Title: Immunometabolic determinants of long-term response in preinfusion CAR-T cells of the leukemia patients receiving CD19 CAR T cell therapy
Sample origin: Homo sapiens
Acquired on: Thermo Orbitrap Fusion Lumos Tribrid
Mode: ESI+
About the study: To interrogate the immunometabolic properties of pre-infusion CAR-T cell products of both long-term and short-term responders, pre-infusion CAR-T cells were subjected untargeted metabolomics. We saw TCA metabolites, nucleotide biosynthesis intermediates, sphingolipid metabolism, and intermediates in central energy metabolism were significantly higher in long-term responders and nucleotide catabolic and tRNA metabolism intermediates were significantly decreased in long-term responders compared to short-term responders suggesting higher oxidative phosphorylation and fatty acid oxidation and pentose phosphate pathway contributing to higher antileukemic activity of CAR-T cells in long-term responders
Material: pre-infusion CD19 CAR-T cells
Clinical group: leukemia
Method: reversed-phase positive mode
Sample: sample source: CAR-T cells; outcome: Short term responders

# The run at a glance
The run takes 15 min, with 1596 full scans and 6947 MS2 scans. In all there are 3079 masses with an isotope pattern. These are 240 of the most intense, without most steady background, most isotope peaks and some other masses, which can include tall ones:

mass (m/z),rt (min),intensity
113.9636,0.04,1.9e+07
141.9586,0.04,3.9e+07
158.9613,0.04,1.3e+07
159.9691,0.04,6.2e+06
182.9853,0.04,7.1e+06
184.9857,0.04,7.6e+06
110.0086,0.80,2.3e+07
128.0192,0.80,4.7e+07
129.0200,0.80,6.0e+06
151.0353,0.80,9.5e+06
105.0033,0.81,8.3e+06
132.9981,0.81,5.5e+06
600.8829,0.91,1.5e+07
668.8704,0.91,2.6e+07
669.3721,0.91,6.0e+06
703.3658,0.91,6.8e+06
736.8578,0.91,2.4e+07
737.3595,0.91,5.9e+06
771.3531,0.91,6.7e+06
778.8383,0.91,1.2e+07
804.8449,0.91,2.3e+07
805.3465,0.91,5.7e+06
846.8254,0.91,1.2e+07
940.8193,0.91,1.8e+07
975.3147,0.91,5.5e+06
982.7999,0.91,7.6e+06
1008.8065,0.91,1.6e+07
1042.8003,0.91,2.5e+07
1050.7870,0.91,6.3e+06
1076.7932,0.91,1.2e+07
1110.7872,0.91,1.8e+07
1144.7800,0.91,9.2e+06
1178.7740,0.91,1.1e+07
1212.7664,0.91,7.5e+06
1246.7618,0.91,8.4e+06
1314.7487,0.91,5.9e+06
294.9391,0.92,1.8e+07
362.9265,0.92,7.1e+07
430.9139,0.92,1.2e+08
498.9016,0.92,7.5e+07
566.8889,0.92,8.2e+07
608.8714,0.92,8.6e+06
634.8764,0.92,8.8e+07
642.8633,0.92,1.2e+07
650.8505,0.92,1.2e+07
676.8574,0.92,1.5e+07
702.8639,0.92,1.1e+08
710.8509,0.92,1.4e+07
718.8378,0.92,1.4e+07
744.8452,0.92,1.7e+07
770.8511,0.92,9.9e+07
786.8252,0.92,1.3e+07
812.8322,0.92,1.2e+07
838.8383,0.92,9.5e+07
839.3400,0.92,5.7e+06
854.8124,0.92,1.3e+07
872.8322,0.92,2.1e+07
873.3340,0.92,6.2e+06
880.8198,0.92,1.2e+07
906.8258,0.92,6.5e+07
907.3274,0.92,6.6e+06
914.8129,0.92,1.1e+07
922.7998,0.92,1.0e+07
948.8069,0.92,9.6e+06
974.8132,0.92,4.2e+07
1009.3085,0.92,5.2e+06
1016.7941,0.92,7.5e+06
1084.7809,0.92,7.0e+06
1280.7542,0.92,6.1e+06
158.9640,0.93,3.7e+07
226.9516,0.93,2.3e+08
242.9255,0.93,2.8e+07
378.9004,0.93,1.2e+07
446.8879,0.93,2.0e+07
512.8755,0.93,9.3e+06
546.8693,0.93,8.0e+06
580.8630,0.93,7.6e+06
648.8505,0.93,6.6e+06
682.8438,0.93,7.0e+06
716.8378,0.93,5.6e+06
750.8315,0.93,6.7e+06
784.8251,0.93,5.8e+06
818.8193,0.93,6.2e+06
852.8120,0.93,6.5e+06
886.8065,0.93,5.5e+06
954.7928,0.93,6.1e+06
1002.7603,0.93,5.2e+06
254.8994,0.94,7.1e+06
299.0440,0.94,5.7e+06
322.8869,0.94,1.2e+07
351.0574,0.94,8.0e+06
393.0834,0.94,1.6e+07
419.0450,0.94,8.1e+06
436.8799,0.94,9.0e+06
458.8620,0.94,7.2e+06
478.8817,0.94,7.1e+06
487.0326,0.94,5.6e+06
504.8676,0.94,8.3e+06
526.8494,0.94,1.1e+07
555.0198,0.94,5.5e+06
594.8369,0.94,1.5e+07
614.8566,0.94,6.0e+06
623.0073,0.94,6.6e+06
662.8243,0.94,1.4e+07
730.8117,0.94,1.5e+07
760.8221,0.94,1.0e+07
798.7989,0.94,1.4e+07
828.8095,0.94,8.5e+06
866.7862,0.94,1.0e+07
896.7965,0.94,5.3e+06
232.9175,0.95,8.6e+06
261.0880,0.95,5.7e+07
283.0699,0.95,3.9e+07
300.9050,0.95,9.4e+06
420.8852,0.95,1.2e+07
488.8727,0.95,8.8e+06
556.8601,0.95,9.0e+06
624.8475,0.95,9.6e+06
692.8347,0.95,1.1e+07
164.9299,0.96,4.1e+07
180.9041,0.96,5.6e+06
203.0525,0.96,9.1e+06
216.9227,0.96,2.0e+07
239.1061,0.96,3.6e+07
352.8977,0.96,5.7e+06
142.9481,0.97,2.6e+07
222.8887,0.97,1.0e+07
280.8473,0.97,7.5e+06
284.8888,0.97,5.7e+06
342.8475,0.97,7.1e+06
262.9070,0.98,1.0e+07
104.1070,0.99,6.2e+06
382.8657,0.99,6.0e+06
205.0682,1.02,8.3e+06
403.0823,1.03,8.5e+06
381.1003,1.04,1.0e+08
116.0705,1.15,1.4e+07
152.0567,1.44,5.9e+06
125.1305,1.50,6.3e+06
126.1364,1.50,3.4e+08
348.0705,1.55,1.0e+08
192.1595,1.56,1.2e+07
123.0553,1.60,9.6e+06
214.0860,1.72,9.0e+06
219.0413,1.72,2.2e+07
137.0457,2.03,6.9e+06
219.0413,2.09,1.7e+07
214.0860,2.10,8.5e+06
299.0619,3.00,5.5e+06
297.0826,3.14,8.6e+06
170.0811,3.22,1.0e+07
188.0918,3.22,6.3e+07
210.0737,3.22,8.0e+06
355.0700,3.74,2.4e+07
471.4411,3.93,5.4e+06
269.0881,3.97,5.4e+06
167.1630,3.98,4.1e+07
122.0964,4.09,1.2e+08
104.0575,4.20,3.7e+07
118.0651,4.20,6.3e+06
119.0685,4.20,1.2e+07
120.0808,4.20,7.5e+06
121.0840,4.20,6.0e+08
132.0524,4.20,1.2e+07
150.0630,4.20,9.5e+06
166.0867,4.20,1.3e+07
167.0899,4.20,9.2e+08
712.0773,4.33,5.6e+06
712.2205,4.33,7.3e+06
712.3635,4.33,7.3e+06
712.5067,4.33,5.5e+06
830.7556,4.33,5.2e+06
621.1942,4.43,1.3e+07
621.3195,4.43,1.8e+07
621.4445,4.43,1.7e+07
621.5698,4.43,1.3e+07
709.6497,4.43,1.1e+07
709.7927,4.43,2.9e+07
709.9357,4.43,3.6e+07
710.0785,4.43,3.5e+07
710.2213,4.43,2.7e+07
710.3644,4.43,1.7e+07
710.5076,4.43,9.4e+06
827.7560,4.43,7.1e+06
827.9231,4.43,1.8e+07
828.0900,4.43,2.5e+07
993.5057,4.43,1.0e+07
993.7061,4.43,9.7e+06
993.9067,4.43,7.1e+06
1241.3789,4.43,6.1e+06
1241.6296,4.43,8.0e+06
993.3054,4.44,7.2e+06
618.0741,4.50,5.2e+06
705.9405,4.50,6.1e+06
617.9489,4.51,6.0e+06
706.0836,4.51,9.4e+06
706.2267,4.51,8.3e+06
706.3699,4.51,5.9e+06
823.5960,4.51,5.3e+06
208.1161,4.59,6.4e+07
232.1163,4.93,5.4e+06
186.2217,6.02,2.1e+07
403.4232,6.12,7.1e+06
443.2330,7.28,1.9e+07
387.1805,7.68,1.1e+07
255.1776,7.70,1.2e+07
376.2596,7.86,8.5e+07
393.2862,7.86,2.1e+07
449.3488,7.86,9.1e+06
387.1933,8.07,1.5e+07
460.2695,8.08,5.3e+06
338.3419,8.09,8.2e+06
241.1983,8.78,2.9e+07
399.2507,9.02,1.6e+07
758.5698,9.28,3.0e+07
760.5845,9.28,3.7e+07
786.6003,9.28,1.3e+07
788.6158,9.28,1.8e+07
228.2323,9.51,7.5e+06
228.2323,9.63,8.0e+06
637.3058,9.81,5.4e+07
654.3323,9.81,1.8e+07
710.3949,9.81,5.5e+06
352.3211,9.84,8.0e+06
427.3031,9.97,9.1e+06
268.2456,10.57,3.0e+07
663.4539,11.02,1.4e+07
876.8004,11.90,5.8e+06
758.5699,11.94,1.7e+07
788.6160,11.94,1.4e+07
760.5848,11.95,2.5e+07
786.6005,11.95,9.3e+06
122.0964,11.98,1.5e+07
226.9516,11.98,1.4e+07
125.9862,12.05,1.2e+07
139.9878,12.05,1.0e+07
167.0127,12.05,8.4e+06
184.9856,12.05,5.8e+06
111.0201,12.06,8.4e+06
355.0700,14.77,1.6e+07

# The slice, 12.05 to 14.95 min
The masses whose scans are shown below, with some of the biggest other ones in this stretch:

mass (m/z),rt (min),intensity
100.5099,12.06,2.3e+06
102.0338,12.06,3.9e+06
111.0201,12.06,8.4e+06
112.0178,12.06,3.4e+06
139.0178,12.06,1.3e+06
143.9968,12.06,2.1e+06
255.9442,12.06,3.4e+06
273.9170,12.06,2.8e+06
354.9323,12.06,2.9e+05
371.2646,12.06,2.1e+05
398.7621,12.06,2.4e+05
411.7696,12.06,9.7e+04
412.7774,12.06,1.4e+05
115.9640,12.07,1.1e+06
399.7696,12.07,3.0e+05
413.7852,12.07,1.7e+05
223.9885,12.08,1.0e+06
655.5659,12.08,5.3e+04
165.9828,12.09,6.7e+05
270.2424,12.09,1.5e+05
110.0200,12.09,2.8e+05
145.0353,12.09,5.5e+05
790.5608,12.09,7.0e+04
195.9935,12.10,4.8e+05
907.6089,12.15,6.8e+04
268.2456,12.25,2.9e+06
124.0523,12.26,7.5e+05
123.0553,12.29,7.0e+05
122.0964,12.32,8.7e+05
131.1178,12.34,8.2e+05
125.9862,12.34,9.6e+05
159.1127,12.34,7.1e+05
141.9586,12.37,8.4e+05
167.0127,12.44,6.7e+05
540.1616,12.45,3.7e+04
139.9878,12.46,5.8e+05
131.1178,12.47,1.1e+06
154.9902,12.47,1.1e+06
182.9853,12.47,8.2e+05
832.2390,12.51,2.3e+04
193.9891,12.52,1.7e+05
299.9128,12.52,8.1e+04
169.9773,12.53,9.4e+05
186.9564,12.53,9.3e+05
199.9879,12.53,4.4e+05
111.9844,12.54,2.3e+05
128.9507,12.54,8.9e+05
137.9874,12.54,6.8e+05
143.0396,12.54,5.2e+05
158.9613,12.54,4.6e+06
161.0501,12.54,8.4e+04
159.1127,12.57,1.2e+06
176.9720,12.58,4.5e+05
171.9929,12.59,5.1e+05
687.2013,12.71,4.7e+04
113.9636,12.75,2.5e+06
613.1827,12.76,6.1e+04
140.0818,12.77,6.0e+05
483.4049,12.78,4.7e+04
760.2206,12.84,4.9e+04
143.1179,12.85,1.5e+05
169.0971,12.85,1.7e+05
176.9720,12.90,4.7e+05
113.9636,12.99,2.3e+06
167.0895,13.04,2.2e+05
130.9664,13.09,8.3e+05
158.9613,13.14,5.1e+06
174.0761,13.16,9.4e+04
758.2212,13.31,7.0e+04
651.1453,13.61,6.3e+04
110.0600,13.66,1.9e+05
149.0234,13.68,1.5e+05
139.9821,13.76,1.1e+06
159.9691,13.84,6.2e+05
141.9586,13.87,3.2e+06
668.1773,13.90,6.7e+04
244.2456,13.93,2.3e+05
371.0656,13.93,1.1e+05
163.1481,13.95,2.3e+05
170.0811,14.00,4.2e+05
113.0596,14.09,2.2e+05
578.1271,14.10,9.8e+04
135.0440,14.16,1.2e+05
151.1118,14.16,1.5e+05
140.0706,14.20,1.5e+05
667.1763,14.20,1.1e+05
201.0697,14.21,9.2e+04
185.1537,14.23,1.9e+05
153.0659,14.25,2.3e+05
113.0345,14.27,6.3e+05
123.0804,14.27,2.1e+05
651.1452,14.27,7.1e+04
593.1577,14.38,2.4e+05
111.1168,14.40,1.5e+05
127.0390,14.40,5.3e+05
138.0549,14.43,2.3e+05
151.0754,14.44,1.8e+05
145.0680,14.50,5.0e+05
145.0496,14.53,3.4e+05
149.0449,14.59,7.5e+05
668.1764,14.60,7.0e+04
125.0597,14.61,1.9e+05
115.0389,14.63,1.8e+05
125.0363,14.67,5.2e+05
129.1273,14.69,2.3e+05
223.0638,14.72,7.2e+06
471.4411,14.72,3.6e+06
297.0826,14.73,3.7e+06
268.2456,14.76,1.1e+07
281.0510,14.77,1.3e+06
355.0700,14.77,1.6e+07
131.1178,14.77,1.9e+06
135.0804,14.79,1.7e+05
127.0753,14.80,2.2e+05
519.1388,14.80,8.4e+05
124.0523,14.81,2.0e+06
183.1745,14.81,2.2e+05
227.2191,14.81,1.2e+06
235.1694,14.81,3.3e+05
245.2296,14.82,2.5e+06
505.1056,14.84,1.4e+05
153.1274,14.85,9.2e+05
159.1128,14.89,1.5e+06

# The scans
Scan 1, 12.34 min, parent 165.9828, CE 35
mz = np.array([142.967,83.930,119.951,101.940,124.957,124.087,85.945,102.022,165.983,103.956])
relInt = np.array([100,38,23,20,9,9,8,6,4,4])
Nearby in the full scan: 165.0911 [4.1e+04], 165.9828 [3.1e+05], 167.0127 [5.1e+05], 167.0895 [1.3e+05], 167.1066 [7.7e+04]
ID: Likely inorganic or metal-containing ion.

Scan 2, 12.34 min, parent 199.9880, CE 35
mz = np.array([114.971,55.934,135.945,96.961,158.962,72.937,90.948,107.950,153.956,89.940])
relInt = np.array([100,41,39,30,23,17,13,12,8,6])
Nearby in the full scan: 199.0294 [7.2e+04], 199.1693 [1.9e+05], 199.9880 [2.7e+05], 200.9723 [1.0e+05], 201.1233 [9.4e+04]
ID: Likely inorganic or metal-containing ion.

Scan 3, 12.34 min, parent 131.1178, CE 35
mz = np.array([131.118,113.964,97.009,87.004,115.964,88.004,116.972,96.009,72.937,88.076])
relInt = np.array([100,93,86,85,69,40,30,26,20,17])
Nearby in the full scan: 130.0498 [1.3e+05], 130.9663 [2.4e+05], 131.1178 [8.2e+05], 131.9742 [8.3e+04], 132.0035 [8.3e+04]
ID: Tentative composition C6H15N2O+. A better scan would help confirm this. Some main peaks are unassigned, so the spectrum may be mixed.

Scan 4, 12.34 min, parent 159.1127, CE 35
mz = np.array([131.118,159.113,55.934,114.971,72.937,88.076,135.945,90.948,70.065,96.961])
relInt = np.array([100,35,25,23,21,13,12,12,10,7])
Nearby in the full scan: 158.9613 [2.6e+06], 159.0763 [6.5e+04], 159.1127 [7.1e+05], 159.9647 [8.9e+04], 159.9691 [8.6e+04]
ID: Tentatively 4-(2-hydroxyethyl)piperazine-1-carbaldehyde, O=CN1CCN(CCO)CC1 or a related isomer (C7H14N2O2, [M+H]+). The spectrum may be mixed.
Structure candidates for C7H14N2O2 [M+H]+, most likely first: 4-(2-hydroxyethyl)piperazine-1-carbaldehyde, O=CN1CCN(CCO)CC1 (0.39); 2-(2-hydroxyethyl)piperazine-1-carbaldehyde, O=CN1CCNCC1CCO (0.03); other (0.58)

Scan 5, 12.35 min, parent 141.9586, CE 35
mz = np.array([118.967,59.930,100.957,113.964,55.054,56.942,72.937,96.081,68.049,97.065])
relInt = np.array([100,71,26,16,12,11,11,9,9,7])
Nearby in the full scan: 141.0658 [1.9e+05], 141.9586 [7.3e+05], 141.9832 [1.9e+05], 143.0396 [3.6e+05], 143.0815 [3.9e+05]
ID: Likely inorganic or metal-containing ion.

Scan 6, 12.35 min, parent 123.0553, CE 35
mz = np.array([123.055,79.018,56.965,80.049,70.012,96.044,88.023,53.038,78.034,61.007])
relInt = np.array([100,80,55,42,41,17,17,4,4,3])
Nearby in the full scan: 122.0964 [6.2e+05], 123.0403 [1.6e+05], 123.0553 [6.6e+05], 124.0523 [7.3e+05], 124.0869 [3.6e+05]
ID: Likely Nicotinamide, NC(=O)c1cccnc1 (C6H6N2O, [M+H]+). Likely class: Pyridines and derivatives.
Structure candidates for C6H6N2O [M+H]+, most likely first: Nicotinamide, NC(=O)c1cccnc1 (0.74); other (0.26)

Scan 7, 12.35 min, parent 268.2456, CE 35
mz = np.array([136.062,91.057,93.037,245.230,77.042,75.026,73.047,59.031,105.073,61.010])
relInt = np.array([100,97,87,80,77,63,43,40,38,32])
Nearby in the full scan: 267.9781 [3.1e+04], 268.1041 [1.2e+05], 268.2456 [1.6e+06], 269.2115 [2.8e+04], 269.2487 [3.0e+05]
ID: No annotation.

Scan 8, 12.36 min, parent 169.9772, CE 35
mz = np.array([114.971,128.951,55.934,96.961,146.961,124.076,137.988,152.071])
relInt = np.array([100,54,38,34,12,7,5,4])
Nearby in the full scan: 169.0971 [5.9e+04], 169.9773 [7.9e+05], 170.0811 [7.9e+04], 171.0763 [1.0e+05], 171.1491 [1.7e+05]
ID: Likely inorganic or metal-containing ion.

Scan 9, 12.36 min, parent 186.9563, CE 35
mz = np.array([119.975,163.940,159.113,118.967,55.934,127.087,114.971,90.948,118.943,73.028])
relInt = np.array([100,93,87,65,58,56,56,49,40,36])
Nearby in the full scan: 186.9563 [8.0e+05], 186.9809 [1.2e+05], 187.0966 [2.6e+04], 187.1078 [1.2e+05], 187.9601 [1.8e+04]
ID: Likely inorganic or metal-containing ion.

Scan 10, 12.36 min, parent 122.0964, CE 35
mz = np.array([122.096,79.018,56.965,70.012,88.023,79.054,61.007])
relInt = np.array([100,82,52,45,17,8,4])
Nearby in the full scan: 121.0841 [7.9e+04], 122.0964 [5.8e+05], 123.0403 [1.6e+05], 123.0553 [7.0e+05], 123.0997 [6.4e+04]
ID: Ion formula C8H12N+; adduct and structure open. Some main peaks are unassigned, so the spectrum may be mixed.

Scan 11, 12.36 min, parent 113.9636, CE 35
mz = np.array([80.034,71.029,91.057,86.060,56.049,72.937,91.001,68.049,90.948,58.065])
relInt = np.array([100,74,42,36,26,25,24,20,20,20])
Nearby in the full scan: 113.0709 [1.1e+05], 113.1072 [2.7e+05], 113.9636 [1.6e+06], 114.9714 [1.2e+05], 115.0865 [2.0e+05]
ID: Not annotated.

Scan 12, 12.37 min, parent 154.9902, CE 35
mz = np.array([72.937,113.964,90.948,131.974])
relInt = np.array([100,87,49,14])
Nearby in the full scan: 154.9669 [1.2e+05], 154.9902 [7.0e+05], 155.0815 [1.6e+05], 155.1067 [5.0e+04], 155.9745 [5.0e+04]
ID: Likely inorganic or metal-containing ion.

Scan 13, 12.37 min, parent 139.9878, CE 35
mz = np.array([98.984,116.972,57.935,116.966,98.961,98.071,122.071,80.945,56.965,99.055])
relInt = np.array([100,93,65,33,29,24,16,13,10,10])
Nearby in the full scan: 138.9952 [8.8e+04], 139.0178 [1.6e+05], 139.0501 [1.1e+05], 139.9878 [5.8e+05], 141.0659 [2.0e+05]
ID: Likely inorganic or metal-containing ion.

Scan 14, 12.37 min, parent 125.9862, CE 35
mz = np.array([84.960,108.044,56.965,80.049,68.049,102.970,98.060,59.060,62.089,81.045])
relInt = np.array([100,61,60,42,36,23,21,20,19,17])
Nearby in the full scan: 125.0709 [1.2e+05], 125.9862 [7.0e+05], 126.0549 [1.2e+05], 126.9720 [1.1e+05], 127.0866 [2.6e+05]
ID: No confident match or formula.

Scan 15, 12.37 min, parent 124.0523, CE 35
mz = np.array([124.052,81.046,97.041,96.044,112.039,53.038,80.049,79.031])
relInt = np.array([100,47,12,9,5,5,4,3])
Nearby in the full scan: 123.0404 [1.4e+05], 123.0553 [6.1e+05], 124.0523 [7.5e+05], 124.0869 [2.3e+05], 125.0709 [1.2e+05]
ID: Candidate ion formulas, none certain: C3H11NO2P+, score 0.19. Neutral losses: HCN to 97.041, HNCO to 81.046. Fragments with one fitting formula: 96.044 C5H6NO+, 80.049 C5H6N+, 53.038 C4H5+.

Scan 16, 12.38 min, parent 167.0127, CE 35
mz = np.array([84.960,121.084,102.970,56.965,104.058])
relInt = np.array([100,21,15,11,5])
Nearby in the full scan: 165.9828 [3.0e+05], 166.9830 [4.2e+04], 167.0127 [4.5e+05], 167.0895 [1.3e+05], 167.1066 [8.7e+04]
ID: Probably not a sample metabolite as such: calcium adduct ion, CaC5H7N2O2+.

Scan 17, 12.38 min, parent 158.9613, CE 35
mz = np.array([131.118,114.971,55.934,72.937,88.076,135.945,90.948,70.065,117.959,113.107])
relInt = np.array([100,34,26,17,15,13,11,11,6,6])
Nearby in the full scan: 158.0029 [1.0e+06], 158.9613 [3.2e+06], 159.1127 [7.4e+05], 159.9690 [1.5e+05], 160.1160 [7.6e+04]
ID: Likely salt cluster ion.

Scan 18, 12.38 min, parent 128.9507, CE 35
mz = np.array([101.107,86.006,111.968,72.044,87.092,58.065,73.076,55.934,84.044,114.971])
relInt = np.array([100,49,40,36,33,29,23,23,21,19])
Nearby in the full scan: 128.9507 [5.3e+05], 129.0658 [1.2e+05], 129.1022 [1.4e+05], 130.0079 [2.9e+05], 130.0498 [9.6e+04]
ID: No confident match or formula.

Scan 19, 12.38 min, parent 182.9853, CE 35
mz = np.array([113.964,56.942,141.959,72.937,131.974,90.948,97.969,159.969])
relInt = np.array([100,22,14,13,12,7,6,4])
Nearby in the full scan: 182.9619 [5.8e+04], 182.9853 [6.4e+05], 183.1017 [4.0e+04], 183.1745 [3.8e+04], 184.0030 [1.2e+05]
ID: Likely inorganic or metal-containing ion.

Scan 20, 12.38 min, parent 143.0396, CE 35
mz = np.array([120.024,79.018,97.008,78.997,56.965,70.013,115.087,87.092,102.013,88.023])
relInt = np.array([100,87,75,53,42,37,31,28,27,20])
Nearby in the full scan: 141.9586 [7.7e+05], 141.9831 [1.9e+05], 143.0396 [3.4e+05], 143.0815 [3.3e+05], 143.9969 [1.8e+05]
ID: No annotation. The spectrum may be mixed.

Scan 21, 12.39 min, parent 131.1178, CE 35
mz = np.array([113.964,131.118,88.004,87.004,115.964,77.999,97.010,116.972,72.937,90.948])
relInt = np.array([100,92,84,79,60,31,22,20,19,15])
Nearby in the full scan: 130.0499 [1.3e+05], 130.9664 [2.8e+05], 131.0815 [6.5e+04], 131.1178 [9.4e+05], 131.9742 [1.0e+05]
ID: Tentative composition C6H15N2O+. Possibly formed in the source. Some main peaks are unassigned, so the spectrum may be mixed.

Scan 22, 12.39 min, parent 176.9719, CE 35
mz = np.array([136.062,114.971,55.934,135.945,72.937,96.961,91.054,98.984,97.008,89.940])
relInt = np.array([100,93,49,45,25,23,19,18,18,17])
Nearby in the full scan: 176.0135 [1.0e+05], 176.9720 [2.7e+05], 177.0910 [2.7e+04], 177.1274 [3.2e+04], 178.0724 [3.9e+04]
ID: Likely inorganic or metal-containing ion.

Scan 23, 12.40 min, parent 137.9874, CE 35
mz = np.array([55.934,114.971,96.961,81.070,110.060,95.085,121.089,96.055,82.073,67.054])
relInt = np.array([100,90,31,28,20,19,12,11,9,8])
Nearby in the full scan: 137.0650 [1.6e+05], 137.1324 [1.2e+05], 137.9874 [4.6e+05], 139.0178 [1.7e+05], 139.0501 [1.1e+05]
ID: Unknown.

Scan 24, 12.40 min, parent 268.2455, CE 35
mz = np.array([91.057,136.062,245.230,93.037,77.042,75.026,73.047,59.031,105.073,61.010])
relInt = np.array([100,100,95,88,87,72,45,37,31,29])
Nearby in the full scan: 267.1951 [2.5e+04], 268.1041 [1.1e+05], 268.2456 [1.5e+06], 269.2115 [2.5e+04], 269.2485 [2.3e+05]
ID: No annotation.

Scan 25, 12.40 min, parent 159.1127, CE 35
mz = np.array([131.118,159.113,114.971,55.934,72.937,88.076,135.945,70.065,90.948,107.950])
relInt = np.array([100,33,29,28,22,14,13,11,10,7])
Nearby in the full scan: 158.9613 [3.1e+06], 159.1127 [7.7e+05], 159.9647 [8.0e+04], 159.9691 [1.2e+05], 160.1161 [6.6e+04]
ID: Tentatively 4-(2-hydroxyethyl)piperazine-1-carbaldehyde, O=CN1CCN(CCO)CC1 or a related isomer (C7H14N2O2, [M+H]+). The spectrum may be mixed.
Structure candidates for C7H14N2O2 [M+H]+, most likely first: 4-(2-hydroxyethyl)piperazine-1-carbaldehyde, O=CN1CCN(CCO)CC1 (0.39); 2-(2-hydroxyethyl)piperazine-1-carbaldehyde, O=CN1CCNCC1CCO (0.03); other (0.58)

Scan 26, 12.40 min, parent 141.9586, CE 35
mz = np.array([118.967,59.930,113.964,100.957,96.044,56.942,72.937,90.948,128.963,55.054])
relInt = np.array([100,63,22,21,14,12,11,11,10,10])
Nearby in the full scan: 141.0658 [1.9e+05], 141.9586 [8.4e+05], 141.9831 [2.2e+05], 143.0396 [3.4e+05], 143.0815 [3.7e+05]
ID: Likely inorganic or metal-containing ion.

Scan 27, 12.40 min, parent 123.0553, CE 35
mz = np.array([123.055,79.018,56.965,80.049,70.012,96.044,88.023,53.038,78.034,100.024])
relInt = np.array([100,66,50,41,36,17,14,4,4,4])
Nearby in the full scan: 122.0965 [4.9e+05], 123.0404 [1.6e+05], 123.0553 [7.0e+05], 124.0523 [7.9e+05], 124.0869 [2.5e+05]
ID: Likely Nicotinamide, NC(=O)c1cccnc1 (C6H6N2O, [M+H]+). Likely class: Pyridines and derivatives.
Structure candidates for C6H6N2O [M+H]+, most likely first: Nicotinamide, NC(=O)c1cccnc1 (0.74); other (0.26)

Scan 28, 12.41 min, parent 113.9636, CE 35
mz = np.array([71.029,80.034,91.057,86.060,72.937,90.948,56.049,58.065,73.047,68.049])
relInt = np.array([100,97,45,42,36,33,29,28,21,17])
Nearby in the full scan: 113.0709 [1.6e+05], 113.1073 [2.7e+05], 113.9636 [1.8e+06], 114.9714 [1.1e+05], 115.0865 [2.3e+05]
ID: Probably not a sample metabolite as such: iron adduct ion, FeC2H4NO+. A better scan would help confirm this.

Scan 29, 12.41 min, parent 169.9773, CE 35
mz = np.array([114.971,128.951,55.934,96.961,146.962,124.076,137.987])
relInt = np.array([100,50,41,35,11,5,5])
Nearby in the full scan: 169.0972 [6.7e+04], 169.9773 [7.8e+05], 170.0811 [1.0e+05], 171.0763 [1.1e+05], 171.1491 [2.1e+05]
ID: Likely inorganic or metal-containing ion.

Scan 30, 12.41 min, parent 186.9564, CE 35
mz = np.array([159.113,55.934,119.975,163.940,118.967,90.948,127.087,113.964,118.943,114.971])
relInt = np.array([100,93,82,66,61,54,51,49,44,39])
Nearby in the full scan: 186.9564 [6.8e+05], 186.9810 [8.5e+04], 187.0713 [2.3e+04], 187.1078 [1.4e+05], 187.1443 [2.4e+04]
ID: Likely inorganic or metal-containing ion.

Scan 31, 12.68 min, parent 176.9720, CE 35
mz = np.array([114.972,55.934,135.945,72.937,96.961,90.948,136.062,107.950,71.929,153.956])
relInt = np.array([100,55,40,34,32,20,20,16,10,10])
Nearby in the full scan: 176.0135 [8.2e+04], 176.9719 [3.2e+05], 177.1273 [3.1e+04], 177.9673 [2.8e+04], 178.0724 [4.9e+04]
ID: Likely inorganic or metal-containing ion.

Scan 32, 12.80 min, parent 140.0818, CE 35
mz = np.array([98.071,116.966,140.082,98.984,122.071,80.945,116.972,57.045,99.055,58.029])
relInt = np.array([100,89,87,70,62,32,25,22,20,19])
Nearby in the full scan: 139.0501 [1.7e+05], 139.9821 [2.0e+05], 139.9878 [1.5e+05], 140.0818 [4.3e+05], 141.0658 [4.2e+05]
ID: Ion C6H10N3O+, likely [M+H]+ of C6H9N3O; structure open. The spectrum may be mixed.

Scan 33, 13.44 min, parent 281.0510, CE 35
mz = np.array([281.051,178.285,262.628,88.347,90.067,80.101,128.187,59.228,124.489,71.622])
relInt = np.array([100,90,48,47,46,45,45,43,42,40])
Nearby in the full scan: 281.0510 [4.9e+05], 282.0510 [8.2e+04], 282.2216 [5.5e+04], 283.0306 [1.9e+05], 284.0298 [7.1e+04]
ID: Likely siloxane background ion. A better scan would help confirm this.

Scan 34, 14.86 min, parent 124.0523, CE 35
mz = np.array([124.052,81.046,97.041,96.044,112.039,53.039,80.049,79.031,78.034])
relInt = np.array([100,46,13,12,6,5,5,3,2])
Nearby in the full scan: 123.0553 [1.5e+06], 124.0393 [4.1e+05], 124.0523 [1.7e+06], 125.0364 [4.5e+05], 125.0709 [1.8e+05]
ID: Neutral losses: HCN to 97.041, HNCO to 81.046. Fragments with one fitting formula: 96.044 C5H6NO+, 80.049 C5H6N+, 53.039 C4H5+.

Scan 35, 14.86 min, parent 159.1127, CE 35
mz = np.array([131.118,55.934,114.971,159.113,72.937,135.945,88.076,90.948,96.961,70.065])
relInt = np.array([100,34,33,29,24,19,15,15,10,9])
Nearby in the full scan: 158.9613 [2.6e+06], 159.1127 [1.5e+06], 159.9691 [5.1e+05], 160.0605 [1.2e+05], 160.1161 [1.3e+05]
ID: Tentatively 4-(2-hydroxyethyl)piperazine-1-carbaldehyde, O=CN1CCN(CCO)CC1 or a related isomer (C7H14N2O2, [M+H]+). The spectrum may be mixed.

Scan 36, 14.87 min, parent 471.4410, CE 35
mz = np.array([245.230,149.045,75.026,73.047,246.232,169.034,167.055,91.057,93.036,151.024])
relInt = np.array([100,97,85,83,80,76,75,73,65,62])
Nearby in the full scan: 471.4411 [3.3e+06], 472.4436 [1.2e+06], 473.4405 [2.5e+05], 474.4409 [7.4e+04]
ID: Fragments with one fitting formula: 149.045 C5H9O5+.

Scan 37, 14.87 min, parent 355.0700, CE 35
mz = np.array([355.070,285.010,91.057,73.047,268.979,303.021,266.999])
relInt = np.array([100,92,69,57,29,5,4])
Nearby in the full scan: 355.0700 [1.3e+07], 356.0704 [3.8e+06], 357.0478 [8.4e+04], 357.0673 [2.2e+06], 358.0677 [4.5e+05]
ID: Likely siloxane background ion.

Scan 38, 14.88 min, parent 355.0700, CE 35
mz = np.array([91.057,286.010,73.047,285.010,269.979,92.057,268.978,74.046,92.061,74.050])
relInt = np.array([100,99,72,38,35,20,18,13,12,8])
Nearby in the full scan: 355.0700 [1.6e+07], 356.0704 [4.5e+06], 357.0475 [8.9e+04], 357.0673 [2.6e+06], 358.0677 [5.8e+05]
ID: Likely siloxane background ion. A better scan would help confirm this.

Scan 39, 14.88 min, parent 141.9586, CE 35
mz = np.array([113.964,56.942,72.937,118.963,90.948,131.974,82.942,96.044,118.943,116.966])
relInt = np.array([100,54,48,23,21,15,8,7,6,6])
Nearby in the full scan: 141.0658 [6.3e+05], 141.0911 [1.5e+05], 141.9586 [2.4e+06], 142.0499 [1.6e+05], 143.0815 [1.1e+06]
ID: Probably not a sample metabolite as such: iron adduct ion, FeC3H4NO2+.

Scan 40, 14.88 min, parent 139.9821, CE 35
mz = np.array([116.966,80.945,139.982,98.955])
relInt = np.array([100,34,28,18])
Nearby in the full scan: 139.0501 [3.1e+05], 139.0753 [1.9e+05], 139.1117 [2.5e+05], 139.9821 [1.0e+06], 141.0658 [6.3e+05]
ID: Likely inorganic or metal-containing ion.

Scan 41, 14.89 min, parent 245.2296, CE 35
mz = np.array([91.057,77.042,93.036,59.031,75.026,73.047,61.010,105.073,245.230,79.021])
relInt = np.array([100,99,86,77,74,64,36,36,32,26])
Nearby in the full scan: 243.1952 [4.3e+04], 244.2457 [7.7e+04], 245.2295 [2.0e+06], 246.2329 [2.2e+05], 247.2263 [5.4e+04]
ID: Unassigned.

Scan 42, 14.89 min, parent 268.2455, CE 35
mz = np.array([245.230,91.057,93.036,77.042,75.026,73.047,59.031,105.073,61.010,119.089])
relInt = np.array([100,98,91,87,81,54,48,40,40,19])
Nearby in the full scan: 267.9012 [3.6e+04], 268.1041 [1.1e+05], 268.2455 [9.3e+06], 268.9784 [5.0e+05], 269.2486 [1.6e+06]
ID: Not annotated.

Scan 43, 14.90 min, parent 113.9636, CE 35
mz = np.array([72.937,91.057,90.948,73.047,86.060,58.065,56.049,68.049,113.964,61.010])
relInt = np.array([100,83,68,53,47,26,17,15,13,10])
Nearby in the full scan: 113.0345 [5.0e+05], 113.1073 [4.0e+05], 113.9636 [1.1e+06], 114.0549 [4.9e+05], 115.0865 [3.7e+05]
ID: No annotation.

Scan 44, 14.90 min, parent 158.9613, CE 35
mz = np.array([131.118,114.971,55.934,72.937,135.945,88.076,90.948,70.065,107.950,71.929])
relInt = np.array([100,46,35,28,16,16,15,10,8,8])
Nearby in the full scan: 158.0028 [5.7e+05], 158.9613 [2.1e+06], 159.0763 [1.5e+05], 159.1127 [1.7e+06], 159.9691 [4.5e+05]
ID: Likely salt cluster ion. The spectrum may be mixed.

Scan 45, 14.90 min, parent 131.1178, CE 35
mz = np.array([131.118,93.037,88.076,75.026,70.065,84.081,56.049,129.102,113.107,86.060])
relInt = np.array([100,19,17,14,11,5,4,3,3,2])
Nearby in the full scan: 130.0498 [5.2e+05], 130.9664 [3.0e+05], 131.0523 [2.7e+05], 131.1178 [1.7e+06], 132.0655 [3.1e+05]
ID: Ion formula C6H15N2O+; adduct and structure open. Likely class: Diazinanes. Possibly formed in the source.

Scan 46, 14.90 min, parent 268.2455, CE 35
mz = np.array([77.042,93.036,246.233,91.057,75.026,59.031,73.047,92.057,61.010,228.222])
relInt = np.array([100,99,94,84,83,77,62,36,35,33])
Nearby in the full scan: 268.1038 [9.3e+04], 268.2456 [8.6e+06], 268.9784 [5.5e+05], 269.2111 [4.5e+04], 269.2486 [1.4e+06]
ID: Not annotated.

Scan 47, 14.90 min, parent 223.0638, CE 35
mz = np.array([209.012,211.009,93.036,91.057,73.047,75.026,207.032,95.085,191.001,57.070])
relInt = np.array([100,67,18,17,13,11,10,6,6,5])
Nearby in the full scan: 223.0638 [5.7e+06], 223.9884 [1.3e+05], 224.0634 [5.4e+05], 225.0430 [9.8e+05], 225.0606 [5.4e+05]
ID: Fragments with one fitting formula: 95.085 C7H11+, 57.070 C4H9+.

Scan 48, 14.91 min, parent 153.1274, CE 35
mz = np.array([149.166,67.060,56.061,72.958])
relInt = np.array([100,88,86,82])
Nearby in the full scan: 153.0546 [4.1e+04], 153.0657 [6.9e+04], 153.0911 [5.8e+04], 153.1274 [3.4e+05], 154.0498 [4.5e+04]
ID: Tentative composition C10H17O+. Some main peaks are unassigned, so the spectrum may be mixed.

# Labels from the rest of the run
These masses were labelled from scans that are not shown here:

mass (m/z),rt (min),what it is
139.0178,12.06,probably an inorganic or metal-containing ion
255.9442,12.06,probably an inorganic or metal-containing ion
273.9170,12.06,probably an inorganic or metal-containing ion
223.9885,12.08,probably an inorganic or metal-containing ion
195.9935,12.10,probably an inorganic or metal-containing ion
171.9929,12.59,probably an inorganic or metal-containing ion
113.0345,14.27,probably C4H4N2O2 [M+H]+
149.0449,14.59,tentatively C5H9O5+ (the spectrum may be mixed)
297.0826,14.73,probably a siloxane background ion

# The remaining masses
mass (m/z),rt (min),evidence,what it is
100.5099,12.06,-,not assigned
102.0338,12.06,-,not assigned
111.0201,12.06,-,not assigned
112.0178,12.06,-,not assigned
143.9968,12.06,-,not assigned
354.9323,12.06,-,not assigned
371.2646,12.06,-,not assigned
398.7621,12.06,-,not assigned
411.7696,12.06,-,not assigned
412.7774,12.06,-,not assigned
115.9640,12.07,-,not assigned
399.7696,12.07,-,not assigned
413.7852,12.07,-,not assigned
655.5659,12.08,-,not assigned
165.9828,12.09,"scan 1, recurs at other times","probably an inorganic or metal-containing ion (perhaps background, or a peak's tail)"
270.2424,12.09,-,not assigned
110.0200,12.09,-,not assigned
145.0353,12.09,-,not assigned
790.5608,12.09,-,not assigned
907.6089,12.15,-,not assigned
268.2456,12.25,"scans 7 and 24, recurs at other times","not assigned (perhaps background, or a peak's tail)"
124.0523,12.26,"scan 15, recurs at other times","not assigned (perhaps background, or a peak's tail)"
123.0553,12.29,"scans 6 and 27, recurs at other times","likely Nicotinamide, C6H6N2O [M+H]+ (perhaps background, or a peak's tail)"
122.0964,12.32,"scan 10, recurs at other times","probably C8H12N+ (the spectrum may be mixed) (perhaps background, or a peak's tail)"
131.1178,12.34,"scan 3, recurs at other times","tentatively C6H15N2O+ (the spectrum may be mixed) (perhaps background, or a peak's tail)"
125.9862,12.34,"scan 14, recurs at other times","not assigned (perhaps background, or a peak's tail)"
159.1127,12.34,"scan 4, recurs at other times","tentatively 4-(2-hydroxyethyl)piperazine-1-carbaldehyde or an isomer, C7H14N2O2 [M+H]+ (the spectrum may be mixed), usually a lab contaminant (perhaps background, or a peak's tail)"
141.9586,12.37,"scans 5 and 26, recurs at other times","probably an inorganic or metal-containing ion (perhaps background, or a peak's tail)"
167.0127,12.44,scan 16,probably a calcium adduct ion
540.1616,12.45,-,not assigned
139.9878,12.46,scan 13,probably an inorganic or metal-containing ion
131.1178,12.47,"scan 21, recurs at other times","tentatively C6H15N2O+ (the spectrum may be mixed) (perhaps background, or a peak's tail)"
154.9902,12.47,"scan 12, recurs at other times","probably an inorganic or metal-containing ion (perhaps background, or a peak's tail)"
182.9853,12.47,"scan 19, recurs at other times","probably an inorganic or metal-containing ion (perhaps background, or a peak's tail)"
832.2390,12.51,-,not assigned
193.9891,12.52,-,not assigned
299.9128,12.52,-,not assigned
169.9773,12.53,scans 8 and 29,probably an inorganic or metal-containing ion
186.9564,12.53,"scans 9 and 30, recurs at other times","probably an inorganic or metal-containing ion (perhaps background, or a peak's tail)"
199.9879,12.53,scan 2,probably an inorganic or metal-containing ion
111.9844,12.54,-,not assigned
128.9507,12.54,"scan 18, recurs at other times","not assigned (perhaps background, or a peak's tail)"
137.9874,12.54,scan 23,not assigned
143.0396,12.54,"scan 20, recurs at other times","not assigned (perhaps background, or a peak's tail)"
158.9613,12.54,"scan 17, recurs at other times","probably a salt cluster ion (perhaps background, or a peak's tail)"
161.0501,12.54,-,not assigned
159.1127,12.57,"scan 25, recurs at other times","tentatively 4-(2-hydroxyethyl)piperazine-1-carbaldehyde or an isomer, C7H14N2O2 [M+H]+ (the spectrum may be mixed), usually a lab contaminant (perhaps background, or a peak's tail)"
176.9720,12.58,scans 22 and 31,probably an inorganic or metal-containing ion
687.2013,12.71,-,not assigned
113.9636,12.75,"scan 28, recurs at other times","probably an iron adduct ion (perhaps background, or a peak's tail)"
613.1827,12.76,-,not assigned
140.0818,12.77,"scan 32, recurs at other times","probably C6H9N3O [M+H]+ (the spectrum may be mixed) (perhaps background, or a peak's tail)"
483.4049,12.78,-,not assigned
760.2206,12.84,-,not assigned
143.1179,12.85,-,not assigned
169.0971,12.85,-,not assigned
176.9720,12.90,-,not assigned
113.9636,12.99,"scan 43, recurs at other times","not assigned (perhaps background, or a peak's tail)"
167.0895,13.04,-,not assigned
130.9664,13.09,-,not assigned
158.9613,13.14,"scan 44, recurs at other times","probably a salt cluster ion (perhaps background, or a peak's tail)"
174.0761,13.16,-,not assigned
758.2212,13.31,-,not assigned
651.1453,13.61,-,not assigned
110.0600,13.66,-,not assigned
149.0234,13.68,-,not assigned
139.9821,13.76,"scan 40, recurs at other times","probably an inorganic or metal-containing ion (perhaps background, or a peak's tail)"
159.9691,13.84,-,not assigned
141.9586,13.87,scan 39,probably an iron adduct ion
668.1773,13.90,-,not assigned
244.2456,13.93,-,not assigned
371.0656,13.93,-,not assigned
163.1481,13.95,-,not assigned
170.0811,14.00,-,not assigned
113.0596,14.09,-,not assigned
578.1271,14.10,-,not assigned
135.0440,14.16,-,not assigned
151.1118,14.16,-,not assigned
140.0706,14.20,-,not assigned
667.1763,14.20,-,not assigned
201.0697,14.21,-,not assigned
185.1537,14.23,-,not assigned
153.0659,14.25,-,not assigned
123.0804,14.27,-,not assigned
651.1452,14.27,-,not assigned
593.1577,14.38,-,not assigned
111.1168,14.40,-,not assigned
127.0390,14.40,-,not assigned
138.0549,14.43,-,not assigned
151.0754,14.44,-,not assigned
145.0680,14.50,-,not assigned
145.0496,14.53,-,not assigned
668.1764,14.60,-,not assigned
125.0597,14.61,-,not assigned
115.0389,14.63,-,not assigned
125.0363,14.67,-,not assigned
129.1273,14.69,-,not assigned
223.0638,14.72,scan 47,not assigned
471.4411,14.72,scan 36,not assigned
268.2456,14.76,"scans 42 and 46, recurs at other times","not assigned (perhaps background, or a peak's tail)"
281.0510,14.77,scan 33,probably a siloxane background ion
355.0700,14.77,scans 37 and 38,probably a siloxane background ion
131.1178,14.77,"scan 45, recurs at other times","C6H15N2O+ (perhaps background, or a peak's tail)"
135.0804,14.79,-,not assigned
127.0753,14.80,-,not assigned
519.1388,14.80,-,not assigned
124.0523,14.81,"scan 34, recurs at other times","not assigned (perhaps background, or a peak's tail)"
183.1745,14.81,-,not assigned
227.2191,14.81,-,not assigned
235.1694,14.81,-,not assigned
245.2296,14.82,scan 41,not assigned
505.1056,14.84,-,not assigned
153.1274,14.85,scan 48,tentatively C10H17O+ (the spectrum may be mixed)
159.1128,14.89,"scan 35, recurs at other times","tentatively 4-(2-hydroxyethyl)piperazine-1-carbaldehyde or an isomer, C7H14N2O2 [M+H]+ (the spectrum may be mixed), usually a lab contaminant (perhaps background, or a peak's tail)"